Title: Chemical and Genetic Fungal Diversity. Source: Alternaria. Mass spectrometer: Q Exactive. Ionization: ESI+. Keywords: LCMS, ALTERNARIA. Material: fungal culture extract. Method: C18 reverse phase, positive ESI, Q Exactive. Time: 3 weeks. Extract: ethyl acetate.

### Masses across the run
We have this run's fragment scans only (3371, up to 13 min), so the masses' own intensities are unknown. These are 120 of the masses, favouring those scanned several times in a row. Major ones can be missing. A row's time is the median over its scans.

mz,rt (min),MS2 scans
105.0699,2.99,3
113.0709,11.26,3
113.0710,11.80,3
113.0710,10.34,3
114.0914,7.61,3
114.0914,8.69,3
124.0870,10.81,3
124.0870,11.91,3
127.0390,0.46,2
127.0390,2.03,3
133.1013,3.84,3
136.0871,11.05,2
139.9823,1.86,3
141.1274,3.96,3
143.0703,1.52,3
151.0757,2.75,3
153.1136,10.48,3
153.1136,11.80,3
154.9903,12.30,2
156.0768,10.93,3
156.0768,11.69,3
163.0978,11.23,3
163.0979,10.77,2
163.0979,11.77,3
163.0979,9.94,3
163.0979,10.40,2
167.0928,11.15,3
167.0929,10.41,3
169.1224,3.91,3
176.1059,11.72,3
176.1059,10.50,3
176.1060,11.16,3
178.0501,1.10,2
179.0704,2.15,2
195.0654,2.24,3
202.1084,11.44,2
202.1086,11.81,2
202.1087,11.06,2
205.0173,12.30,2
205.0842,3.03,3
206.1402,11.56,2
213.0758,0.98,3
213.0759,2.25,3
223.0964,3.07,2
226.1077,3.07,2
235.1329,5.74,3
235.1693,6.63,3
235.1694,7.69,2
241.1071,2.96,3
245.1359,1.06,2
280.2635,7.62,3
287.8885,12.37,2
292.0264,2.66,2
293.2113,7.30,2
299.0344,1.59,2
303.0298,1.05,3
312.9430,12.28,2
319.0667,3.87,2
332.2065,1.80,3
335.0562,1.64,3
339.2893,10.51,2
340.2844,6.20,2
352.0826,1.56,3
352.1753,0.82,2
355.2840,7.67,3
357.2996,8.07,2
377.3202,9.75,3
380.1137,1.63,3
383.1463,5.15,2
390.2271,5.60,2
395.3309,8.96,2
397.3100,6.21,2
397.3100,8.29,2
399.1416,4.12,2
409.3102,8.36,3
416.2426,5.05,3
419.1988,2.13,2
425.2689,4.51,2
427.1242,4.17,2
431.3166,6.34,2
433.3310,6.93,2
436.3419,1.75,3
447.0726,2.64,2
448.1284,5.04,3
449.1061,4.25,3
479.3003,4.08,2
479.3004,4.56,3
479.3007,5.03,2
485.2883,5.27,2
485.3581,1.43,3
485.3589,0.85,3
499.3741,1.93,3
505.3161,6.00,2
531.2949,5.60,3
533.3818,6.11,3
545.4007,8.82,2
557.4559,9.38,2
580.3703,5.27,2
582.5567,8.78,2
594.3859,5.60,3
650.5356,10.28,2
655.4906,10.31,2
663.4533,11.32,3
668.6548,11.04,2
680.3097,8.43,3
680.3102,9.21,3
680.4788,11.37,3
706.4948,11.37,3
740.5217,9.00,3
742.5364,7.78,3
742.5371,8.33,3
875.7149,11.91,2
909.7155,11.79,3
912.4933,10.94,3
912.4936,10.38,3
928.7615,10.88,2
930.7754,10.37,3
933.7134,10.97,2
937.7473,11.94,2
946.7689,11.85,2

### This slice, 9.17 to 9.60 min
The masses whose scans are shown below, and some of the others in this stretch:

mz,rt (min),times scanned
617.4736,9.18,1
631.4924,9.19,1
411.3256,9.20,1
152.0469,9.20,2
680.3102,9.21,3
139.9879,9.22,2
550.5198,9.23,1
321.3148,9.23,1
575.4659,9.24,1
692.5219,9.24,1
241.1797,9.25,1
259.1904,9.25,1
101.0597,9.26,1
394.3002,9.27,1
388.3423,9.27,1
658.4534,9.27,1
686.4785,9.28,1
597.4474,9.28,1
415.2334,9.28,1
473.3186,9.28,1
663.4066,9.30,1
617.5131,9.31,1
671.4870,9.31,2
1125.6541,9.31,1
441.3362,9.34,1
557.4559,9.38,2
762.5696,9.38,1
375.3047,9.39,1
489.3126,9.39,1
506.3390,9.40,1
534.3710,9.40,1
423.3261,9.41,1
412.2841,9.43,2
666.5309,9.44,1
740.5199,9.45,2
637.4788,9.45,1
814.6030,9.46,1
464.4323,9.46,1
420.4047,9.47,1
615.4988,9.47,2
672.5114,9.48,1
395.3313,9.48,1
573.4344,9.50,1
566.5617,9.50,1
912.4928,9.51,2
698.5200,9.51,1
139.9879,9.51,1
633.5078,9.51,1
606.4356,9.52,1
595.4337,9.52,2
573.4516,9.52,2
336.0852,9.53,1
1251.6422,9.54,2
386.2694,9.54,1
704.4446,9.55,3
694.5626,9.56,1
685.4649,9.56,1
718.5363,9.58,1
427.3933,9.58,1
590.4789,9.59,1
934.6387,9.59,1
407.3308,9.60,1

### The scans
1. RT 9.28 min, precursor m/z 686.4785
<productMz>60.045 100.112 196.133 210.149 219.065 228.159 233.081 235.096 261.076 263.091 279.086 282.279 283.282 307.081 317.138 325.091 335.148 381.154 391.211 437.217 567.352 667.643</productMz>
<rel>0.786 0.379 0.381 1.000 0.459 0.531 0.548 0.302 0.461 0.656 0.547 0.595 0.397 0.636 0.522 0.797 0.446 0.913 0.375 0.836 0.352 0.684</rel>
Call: Best ion formula, uncertain: C35H65N4O9+. The selected precursor is its M+1 isotope peak. Estimated probability 0.64.

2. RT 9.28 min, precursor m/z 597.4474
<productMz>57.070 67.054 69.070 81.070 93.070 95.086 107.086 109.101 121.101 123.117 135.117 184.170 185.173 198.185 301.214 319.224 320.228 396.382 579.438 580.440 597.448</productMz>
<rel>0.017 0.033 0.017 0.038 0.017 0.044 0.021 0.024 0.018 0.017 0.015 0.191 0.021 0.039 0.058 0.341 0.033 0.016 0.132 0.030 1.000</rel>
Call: Ion C36H62NaO5+, likely [M+Na]+ of C36H62O5; structure open. Estimated probability 0.71.
Annotated peaks:
- 597.448: C36H62NaO5+ (precursor)
- 579.438: C36H60NaO4+ loss of H2O
- 319.224: C18H32NaO3+
- 301.214: C18H30NaO2+
- 135.117: C10H15+
- 123.117: C9H15+
- 121.101: C9H13+
- 109.101: C8H13+
- 107.086: C8H11+
- 95.086: C7H11+
- 93.070: C7H9+
- 81.070: C6H9+
- 69.070: C5H9+
- 67.054: C5H7+
- 57.070: C4H9+

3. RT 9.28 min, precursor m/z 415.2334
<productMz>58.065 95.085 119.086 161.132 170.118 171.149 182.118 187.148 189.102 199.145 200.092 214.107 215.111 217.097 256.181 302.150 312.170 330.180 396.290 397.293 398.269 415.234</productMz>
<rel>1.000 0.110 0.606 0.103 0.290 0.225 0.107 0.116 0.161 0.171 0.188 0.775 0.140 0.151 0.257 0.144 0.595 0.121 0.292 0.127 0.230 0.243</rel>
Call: Tentatively Tentoxin, CC(C)CC1NC(=O)C(C)N(C)C(=O)CNC(=O)C(=Cc2ccccc2)N(C)C1=O or a related isomer (C22H30N4O4, [M+H]+). Estimated probability 0.50. Class: Carboxylic acids and derivatives.
Annotated peaks:
- 415.234: C22H31N4O4+ (precursor)
- 330.180: C18H24N3O3+ loss of C4H7NO
- 312.170: C18H22N3O2+
- 302.150: C16H20N3O3+
- 256.181: C16H22N3+
- 217.097: C12H13N2O2+
- 214.107: C10H16NO4+
- 200.092: C9H14NO4+
- 199.145: C10H19N2O2+
- 189.102: C11H13N2O+
- 187.148: C14H19+
- 182.118: C10H16NO2+
- 171.149: C9H19N2O+
- 170.118: C9H16NO2+
- 161.132: C12H17+
- 119.086: C9H11+
- 95.085: C7H11+
- 58.065: C3H8N+

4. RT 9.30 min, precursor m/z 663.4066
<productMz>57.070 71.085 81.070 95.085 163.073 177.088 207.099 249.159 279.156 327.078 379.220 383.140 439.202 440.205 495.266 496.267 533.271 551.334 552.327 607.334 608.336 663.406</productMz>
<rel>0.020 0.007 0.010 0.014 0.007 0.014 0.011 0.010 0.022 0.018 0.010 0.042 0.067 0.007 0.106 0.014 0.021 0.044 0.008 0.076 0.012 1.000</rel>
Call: Low-mass fragments fit 95.085 C7H11+, 81.070 C6H9+, 71.085 C5H11+, 57.070 C4H9+.

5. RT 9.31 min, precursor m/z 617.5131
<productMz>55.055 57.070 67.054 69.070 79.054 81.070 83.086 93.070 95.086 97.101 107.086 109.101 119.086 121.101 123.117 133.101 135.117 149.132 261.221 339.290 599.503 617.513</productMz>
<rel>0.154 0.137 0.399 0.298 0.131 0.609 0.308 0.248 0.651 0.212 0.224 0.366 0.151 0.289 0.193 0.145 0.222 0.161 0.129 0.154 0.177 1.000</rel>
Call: Best ion formula, uncertain: C39H69O5+. Estimated probability 0.70.
Annotated peaks:
- 617.513: C39H69O5+ (precursor)
- 599.503: C39H67O4+ loss of H2O
- 339.290: C21H39O3+
- 261.221: C18H29O+
- 149.132: C11H17+
- 135.117: C10H15+
- 133.101: C10H13+
- 123.117: C9H15+
- 121.101: C9H13+
- 119.086: C9H11+
- 109.101: C8H13+
- 107.086: C8H11+
- 97.101: C7H13+
- 95.086: C7H11+
- 93.070: C7H9+
- 83.086: C6H11+
- 81.070: C6H9+
- 79.054: C6H7+
- 69.070: C5H9+
- 67.054: C5H7+
- 57.070: C4H9+
- 55.055: C4H7+

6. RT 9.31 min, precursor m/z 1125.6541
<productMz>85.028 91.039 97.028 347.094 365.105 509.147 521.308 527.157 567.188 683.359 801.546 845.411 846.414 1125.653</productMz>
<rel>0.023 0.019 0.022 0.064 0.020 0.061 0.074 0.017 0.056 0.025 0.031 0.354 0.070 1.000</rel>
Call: Low-mass fragments fit 97.028 C5H5O2+, 91.039 C3H7O3+, 85.028 C4H5O2+.

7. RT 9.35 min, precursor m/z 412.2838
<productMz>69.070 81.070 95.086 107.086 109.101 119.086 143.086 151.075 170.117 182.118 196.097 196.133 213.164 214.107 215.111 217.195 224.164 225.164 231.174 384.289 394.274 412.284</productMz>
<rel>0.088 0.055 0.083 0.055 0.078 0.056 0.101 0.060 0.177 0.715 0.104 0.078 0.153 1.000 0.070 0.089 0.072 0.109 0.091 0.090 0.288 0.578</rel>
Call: The ion is C26H38NO3+. Estimated probability 0.99. Class: Prenol lipids.
Annotated peaks:
- 412.284: C26H38NO3+ (precursor)
- 394.274: C26H36NO2+ loss of H2O
- 384.289: C25H38NO2+ loss of CO
- 231.174: C16H23O+
- 225.164: C17H21+
- 224.164: C13H22NO2+
- 217.195: C16H25+
- 213.164: C16H21+
- 196.133: C11H18NO2+
- 196.097: C10H14NO3+
- 182.118: C10H16NO2+
- 170.117: C9H16NO2+
- 151.075: C9H11O2+
- 143.086: C11H11+
- 119.086: C9H11+
- 109.101: C8H13+
- 107.086: C8H11+
- 95.086: C7H11+
- 81.070: C6H9+
- 69.070: C5H9+

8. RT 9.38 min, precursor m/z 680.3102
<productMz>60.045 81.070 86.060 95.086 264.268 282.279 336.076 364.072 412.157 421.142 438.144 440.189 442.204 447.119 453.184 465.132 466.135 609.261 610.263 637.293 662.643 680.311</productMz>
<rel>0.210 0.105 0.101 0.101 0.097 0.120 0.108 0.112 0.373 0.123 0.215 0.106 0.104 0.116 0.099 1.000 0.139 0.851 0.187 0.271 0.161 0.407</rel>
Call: Low-mass fragments fit 95.086 C7H11+, 86.060 C4H8NO+, 81.070 C6H9+, 60.045 C2H6NO+.

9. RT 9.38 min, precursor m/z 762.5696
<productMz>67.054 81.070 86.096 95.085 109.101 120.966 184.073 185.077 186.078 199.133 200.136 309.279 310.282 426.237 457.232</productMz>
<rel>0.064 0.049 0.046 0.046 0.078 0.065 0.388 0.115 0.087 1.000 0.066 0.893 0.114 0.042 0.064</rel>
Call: Low-mass fragments fit 109.101 C8H13+, 67.054 C5H7+.

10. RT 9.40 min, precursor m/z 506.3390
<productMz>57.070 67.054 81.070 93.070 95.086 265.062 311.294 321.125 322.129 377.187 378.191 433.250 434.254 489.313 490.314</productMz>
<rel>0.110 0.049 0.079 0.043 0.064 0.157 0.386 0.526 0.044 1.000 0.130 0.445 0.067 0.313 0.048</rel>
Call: Best ion formula, uncertain: C29H49NO4P+. Estimated probability 0.51.
Annotated peaks:
- 489.313: C29H46O4P+ loss of NH3
- 433.250: C25H38O4P+ loss of C4H11N
- 377.187: C21H30O4P+
- 321.125: C17H22O4P+
- 265.062: C13H14O4P+
- 95.086: C7H11+
- 93.070: C7H9+
- 81.070: C6H9+
- 67.054: C5H7+
- 57.070: C4H9+

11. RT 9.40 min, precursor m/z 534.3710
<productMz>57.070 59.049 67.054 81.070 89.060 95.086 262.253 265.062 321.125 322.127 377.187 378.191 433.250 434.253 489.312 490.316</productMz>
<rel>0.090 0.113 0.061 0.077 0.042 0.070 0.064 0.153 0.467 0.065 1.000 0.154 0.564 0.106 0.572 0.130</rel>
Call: Precursor loses C2H7N to 489.312. Low-mass fragments fit 95.086 C7H11+, 81.070 C6H9+, 67.054 C5H7+, 59.049 C3H7O+, 57.070 C4H9+. Formula candidates: C31H53NO4P+, score 0.13.

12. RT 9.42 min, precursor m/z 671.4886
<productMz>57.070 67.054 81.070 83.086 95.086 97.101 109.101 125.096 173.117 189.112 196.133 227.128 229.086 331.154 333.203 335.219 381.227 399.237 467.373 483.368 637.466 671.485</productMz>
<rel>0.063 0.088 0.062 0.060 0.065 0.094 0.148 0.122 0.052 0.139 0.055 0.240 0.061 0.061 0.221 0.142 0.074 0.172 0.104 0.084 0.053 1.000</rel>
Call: Low-mass fragments fit 173.117 C9H17O3+, 125.096 C8H13O+, 109.101 C8H13+, 97.101 C7H13+, 95.086 C7H11+, 83.086 C6H11+, 81.070 C6H9+, 67.054 C5H7+, 57.070 C4H9+.

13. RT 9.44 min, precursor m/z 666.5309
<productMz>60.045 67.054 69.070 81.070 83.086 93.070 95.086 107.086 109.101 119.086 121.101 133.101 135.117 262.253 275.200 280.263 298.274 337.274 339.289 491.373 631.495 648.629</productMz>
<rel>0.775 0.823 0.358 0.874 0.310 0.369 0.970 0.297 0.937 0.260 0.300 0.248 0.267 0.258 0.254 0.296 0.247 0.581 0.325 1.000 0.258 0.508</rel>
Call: Best ion formula, uncertain: C39H72NO7+. Another ion of the same compound would help confirm this. Estimated probability 0.69.
Annotated peaks:
- 631.495: C39H67O6+ loss of H2O + NH3
- 491.373: C30H51O5+
- 339.289: C21H39O3+
- 337.274: C21H37O3+
- 298.274: C18H36NO2+
- 280.263: C18H34NO+
- 275.200: C18H27O2+
- 262.253: C18H32N+
- 135.117: C10H15+
- 133.101: C10H13+
- 121.101: C9H13+
- 119.086: C9H11+
- 109.101: C8H13+
- 107.086: C8H11+
- 95.086: C7H11+
- 93.070: C7H9+
- 83.086: C6H11+
- 81.070: C6H9+
- 69.070: C5H9+
- 67.054: C5H7+

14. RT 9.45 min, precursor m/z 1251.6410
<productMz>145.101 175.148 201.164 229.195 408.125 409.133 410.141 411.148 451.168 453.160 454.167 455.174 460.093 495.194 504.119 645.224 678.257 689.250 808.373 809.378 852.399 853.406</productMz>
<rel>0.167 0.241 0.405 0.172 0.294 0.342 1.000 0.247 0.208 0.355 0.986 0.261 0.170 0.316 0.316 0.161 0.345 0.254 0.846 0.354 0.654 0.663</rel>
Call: Low-mass fragments fit 145.101 C11H13+.

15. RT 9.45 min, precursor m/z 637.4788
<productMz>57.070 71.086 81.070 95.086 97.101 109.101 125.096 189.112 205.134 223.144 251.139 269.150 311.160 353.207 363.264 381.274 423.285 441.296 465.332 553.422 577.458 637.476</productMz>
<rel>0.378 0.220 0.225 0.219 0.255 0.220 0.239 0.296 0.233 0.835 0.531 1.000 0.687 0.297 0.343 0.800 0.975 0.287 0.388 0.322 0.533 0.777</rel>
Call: Precursor loses C2H4O2 to 577.458. Formula candidates: C36H65N2O7+, score 0.69. Assuming C36H65N2O7+: peaks explained: 577.458 C34H61N2O5+, 553.422 C31H57N2O6+, 465.332 C26H45N2O5+, 441.296 C23H41N2O6+, 423.285 C23H39N2O5+, 381.274 C21H37N2O4+, 363.264 C21H35N2O3+, 353.207 C18H29N2O5+, 311.160 C15H23N2O5+, 269.150 C13H21N2O4+, 251.139 C13H19N2O3+, 223.144 C12H19N2O2+, 205.134 C12H17N2O+, 189.112 C9H17O4+, 125.096 C8H13O+, 109.101 C8H13+, 97.101 C7H13+, 95.086 C7H11+, 81.070 C6H9+, 71.086 C5H11+, 57.070 C4H9+.

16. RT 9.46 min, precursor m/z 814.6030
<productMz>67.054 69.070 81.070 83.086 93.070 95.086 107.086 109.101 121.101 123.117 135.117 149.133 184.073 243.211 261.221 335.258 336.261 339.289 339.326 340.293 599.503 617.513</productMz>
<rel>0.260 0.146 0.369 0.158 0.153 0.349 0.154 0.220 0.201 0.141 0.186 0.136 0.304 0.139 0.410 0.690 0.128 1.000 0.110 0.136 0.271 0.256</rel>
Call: Low-mass fragments fit 149.133 C11H17+, 135.117 C10H15+, 123.117 C9H15+, 121.101 C9H13+, 109.101 C8H13+, 107.086 C8H11+, 95.086 C7H11+, 93.070 C7H9+, 83.086 C6H11+, 81.070 C6H9+, 69.070 C5H9+, 67.054 C5H7+.

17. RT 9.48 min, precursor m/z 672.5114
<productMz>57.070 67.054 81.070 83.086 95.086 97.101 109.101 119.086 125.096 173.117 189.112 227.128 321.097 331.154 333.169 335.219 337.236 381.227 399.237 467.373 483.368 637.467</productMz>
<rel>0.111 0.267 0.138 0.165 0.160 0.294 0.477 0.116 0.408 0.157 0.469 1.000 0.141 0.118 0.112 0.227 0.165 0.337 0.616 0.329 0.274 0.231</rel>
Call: Low-mass fragments fit 173.117 C9H17O3+, 125.096 C8H13O+, 119.086 C9H11+, 109.101 C8H13+, 97.101 C7H13+, 95.086 C7H11+, 83.086 C6H11+, 81.070 C6H9+, 67.054 C5H7+, 57.070 C4H9+.

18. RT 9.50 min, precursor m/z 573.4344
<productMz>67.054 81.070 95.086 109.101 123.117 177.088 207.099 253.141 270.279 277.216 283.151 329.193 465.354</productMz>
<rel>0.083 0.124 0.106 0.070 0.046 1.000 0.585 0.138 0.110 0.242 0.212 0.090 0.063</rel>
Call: Low-mass fragments fit 109.101 C8H13+, 95.086 C7H11+, 81.070 C6H9+, 67.054 C5H7+.

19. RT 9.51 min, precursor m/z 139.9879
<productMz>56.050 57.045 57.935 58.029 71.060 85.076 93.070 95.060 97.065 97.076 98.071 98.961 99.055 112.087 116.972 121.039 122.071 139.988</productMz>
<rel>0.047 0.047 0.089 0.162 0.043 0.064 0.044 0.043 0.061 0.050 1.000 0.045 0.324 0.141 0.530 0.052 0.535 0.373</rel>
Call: Unassigned.

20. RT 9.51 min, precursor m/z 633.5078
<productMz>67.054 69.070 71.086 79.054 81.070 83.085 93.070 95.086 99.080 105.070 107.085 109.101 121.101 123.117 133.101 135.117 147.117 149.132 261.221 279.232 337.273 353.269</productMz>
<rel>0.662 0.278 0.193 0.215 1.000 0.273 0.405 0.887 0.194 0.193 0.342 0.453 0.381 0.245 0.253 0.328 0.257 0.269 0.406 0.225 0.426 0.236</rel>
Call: Best ion formula, uncertain: C39H69O6+.
Annotated peaks:
- 353.269: C21H37O4+
- 337.273: C21H37O3+
- 279.232: C18H31O2+
- 261.221: C18H29O+
- 149.132: C11H17+
- 147.117: C11H15+
- 135.117: C10H15+
- 133.101: C10H13+
- 123.117: C9H15+
- 121.101: C9H13+
- 109.101: C8H13+
- 107.085: C8H11+
- 105.070: C8H9+
- 99.080: C6H11O+
- 95.086: C7H11+
- 93.070: C7H9+
- 83.085: C6H11+
- 81.070: C6H9+
- 79.054: C6H7+
- 71.086: C5H11+
- 69.070: C5H9+
- 67.054: C5H7+

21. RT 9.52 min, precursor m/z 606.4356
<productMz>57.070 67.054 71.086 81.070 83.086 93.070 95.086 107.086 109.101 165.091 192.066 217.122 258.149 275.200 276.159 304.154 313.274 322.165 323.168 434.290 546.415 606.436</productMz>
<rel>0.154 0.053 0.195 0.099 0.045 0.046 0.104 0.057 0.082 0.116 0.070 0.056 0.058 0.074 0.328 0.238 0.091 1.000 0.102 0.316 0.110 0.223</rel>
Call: Precursor loses C2H4O2 to 546.415. Formula candidates: C35H60NO7+, score 0.76. Assuming C35H60NO7+: fragment formulas: 546.415 C33H56NO5+, 434.290 C25H40NO5+, 322.165 C17H24NO5+, 313.274 C19H37O3+, 304.154 C17H22NO4+, 276.159 C16H22NO3+, 275.200 C18H27O2+, 258.149 C16H20NO2+, 217.122 C14H17O2+, 192.066 C10H10NO3+, 165.091 C10H13O2+, 109.101 C8H13+, 107.086 C8H11+, 95.086 C7H11+, 93.070 C7H9+, 83.086 C6H11+, 81.070 C6H9+, 71.086 C5H11+, 67.054 C5H7+, 57.070 C4H9+.

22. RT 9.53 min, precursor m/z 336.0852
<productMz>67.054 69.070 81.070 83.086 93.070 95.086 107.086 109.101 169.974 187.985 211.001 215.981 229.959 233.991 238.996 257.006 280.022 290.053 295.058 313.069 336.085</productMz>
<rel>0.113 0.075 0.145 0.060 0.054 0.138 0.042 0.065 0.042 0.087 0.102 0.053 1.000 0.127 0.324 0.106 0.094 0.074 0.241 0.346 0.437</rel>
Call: Low-mass fragments fit 109.101 C8H13+, 95.086 C7H11+, 93.070 C7H9+, 83.086 C6H11+, 81.070 C6H9+, 69.070 C5H9+, 67.054 C5H7+.

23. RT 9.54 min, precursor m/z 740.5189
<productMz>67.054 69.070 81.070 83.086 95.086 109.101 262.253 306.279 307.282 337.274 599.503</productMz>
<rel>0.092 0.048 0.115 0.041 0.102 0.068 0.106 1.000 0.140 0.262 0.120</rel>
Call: Tentatively LNAPE 18:2/N-18:2, CCCCCC=CCC=CCCCCCCCC(=O)NCCOP(=O)(O)OCC(O)COC(=O)CCCCCCCC=CCC=CCCCCC or a related isomer (C41H74NO8P, [M+H]+). Estimated probability 0.62. Class: Glycerophospholipids.
Annotated peaks:
- 599.503: C39H67O4+
- 337.274: C21H37O3+
- 306.279: C20H36NO+
- 262.253: C18H32N+
- 109.101: C8H13+
- 95.086: C7H11+
- 83.086: C6H11+
- 81.070: C6H9+
- 69.070: C5H9+
- 67.054: C5H7+

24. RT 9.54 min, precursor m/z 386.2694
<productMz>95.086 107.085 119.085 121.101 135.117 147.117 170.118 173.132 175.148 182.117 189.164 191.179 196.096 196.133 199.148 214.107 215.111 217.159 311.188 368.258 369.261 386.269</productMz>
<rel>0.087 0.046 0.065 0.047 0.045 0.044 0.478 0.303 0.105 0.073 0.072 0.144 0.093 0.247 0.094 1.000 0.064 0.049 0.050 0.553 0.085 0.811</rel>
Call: Ion C24H36NO3+, likely [M+H]+ of C24H35NO3; structure open. Estimated probability 0.92.
Annotated peaks:
- 386.269: C24H36NO3+ (precursor)
- 368.258: C24H34NO2+ loss of H2O
- 217.159: C15H21O+
- 199.148: C15H19+
- 196.133: C11H18NO2+
- 196.096: C10H14NO3+
- 191.179: C14H23+
- 189.164: C14H21+
- 182.117: C10H16NO2+
- 175.148: C13H19+
- 173.132: C13H17+
- 170.118: C9H16NO2+
- 147.117: C11H15+
- 135.117: C10H15+
- 121.101: C9H13+
- 119.085: C9H11+
- 107.085: C8H11+
- 95.086: C7H11+

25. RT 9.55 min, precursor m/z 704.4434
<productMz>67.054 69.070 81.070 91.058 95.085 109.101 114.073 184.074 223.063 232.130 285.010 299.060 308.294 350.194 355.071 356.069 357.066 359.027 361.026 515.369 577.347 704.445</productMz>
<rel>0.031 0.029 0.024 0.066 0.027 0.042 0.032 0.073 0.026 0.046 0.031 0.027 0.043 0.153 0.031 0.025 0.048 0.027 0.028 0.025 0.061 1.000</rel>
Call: Low-mass fragments fit 109.101 C8H13+, 95.085 C7H11+, 81.070 C6H9+, 69.070 C5H9+, 67.054 C5H7+.

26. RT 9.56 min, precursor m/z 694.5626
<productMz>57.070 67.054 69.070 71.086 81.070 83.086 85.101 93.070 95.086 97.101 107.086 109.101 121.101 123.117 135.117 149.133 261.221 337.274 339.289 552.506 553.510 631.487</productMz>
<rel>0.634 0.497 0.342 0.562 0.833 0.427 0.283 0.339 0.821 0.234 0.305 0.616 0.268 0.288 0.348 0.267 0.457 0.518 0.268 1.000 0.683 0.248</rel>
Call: Low-mass fragments fit 149.133 C11H17+, 135.117 C10H15+, 123.117 C9H15+, 121.101 C9H13+, 109.101 C8H13+, 107.086 C8H11+, 97.101 C7H13+, 95.086 C7H11+, 93.070 C7H9+, 85.101 C6H13+, 83.086 C6H11+, 81.070 C6H9+, 71.086 C5H11+, 69.070 C5H9+, 67.054 C5H7+, 57.070 C4H9+.

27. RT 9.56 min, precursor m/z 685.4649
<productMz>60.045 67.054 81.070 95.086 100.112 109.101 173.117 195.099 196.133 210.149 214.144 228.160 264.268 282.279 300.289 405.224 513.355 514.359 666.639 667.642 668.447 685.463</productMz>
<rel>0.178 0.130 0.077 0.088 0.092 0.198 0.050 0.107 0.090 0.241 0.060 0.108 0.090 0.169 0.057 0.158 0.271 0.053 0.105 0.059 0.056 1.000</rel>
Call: Low-mass fragments fit 173.117 C9H17O3+, 109.101 C8H13+, 100.112 C6H14N+, 95.086 C7H11+, 81.070 C6H9+, 67.054 C5H7+, 60.045 C2H6NO+.

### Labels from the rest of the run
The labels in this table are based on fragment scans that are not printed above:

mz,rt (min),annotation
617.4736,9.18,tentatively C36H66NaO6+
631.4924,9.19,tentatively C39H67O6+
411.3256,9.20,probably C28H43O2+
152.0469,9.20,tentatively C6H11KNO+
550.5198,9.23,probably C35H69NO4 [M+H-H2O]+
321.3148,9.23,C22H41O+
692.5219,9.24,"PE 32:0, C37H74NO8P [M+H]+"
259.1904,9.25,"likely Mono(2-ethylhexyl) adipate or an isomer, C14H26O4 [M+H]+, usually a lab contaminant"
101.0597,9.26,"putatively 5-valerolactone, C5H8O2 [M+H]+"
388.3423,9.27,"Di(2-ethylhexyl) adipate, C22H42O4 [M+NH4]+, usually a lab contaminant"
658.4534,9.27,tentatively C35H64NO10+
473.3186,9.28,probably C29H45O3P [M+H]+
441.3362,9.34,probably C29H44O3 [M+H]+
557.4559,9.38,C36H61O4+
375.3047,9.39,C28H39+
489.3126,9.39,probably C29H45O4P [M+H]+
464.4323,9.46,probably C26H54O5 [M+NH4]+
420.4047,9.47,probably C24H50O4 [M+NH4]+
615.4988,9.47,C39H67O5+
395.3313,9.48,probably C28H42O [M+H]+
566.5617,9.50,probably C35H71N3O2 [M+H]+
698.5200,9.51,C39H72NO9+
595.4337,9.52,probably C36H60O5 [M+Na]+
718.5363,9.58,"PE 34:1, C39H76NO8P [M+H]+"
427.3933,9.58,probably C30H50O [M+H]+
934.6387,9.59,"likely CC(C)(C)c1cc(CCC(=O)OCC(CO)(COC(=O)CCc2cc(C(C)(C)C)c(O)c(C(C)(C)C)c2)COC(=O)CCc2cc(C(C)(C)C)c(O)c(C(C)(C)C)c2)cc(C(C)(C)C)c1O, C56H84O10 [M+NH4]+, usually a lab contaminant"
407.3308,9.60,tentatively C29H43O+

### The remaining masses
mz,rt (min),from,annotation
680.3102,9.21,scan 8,unlabelled
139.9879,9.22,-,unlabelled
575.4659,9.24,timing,probably [M+H]+ of the molecule that gives 597.4474 (C36H62O5)
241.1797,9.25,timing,"probably [M+H-H2O]+ of the molecule that gives 259.1904 (likely Mono(2-ethylhexyl) adipate or an isomer), usually a lab contaminant"
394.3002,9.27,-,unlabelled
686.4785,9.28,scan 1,perhaps an isotope peak of C35H65N4O9+
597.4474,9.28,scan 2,probably C36H62O5 [M+Na]+
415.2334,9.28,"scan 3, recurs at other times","tentatively Tentoxin or an isomer, C22H30N4O4 [M+H]+ (perhaps background, or a peak's tail)"
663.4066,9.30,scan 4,unlabelled
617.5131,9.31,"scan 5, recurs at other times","tentatively C39H69O5+ (perhaps background, or a peak's tail)"
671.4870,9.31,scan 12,unlabelled
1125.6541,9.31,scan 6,unlabelled
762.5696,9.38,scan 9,unlabelled
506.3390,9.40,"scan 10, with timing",probably [M+NH4]+ of the molecule that gives 489.3126 (C29H45O4P)
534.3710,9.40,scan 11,unlabelled
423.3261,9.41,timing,probably [M+H-H2O]+ of the molecule that gives 441.3362 (C29H44O3)
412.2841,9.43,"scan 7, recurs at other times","C26H38NO3+ (perhaps background, or a peak's tail)"
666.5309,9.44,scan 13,tentatively C39H72NO7+
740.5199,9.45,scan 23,"tentatively LNAPE 18:2/N-18:2 or an isomer, C41H74NO8P [M+H]+"
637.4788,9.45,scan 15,unlabelled
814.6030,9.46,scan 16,unlabelled
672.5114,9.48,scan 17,unlabelled
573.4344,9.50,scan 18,unlabelled
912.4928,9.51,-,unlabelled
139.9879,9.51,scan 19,unlabelled
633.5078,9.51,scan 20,tentatively C39H69O6+
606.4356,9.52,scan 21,unlabelled
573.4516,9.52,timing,probably [M+H]+ of the molecule that gives 595.4337 (C36H60O5)
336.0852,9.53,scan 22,unlabelled
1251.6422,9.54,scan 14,unlabelled
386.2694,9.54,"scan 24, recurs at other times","probably C24H35NO3 [M+H]+ (perhaps background, or a peak's tail)"
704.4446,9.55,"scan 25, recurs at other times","unlabelled (perhaps background, or a peak's tail)"
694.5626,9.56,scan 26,unlabelled
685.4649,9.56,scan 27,unlabelled
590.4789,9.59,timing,probably [M+NH4]+ of the molecule that gives 595.4337 (C36H60O5)

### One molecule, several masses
- At 9.25 min, 2 masses probably come from one molecule, likely Mono(2-ethylhexyl) adipate or an isomer (C14H26O4), usually a lab contaminant: 259.1904 [M+H]+ and 241.1797 [M+H-H2O]+.
- At 9.28 min, 2 masses probably come from one molecule, C36H62O5: 597.4474 [M+Na]+ and 575.4659 [M+H]+.
- At 9.34 min, 2 masses probably come from one molecule, C29H44O3: 441.3362 [M+H]+ and 423.3261 [M+H-H2O]+.
- At 9.39 min, 2 masses probably come from one molecule, C29H45O4P: 489.3126 [M+H]+ and 506.3390 [M+NH4]+.
- At 9.52 min, 3 masses probably come from one molecule, C36H60O5: 595.4337 [M+Na]+, 573.4516 [M+H]+ and 590.4789 [M+NH4]+.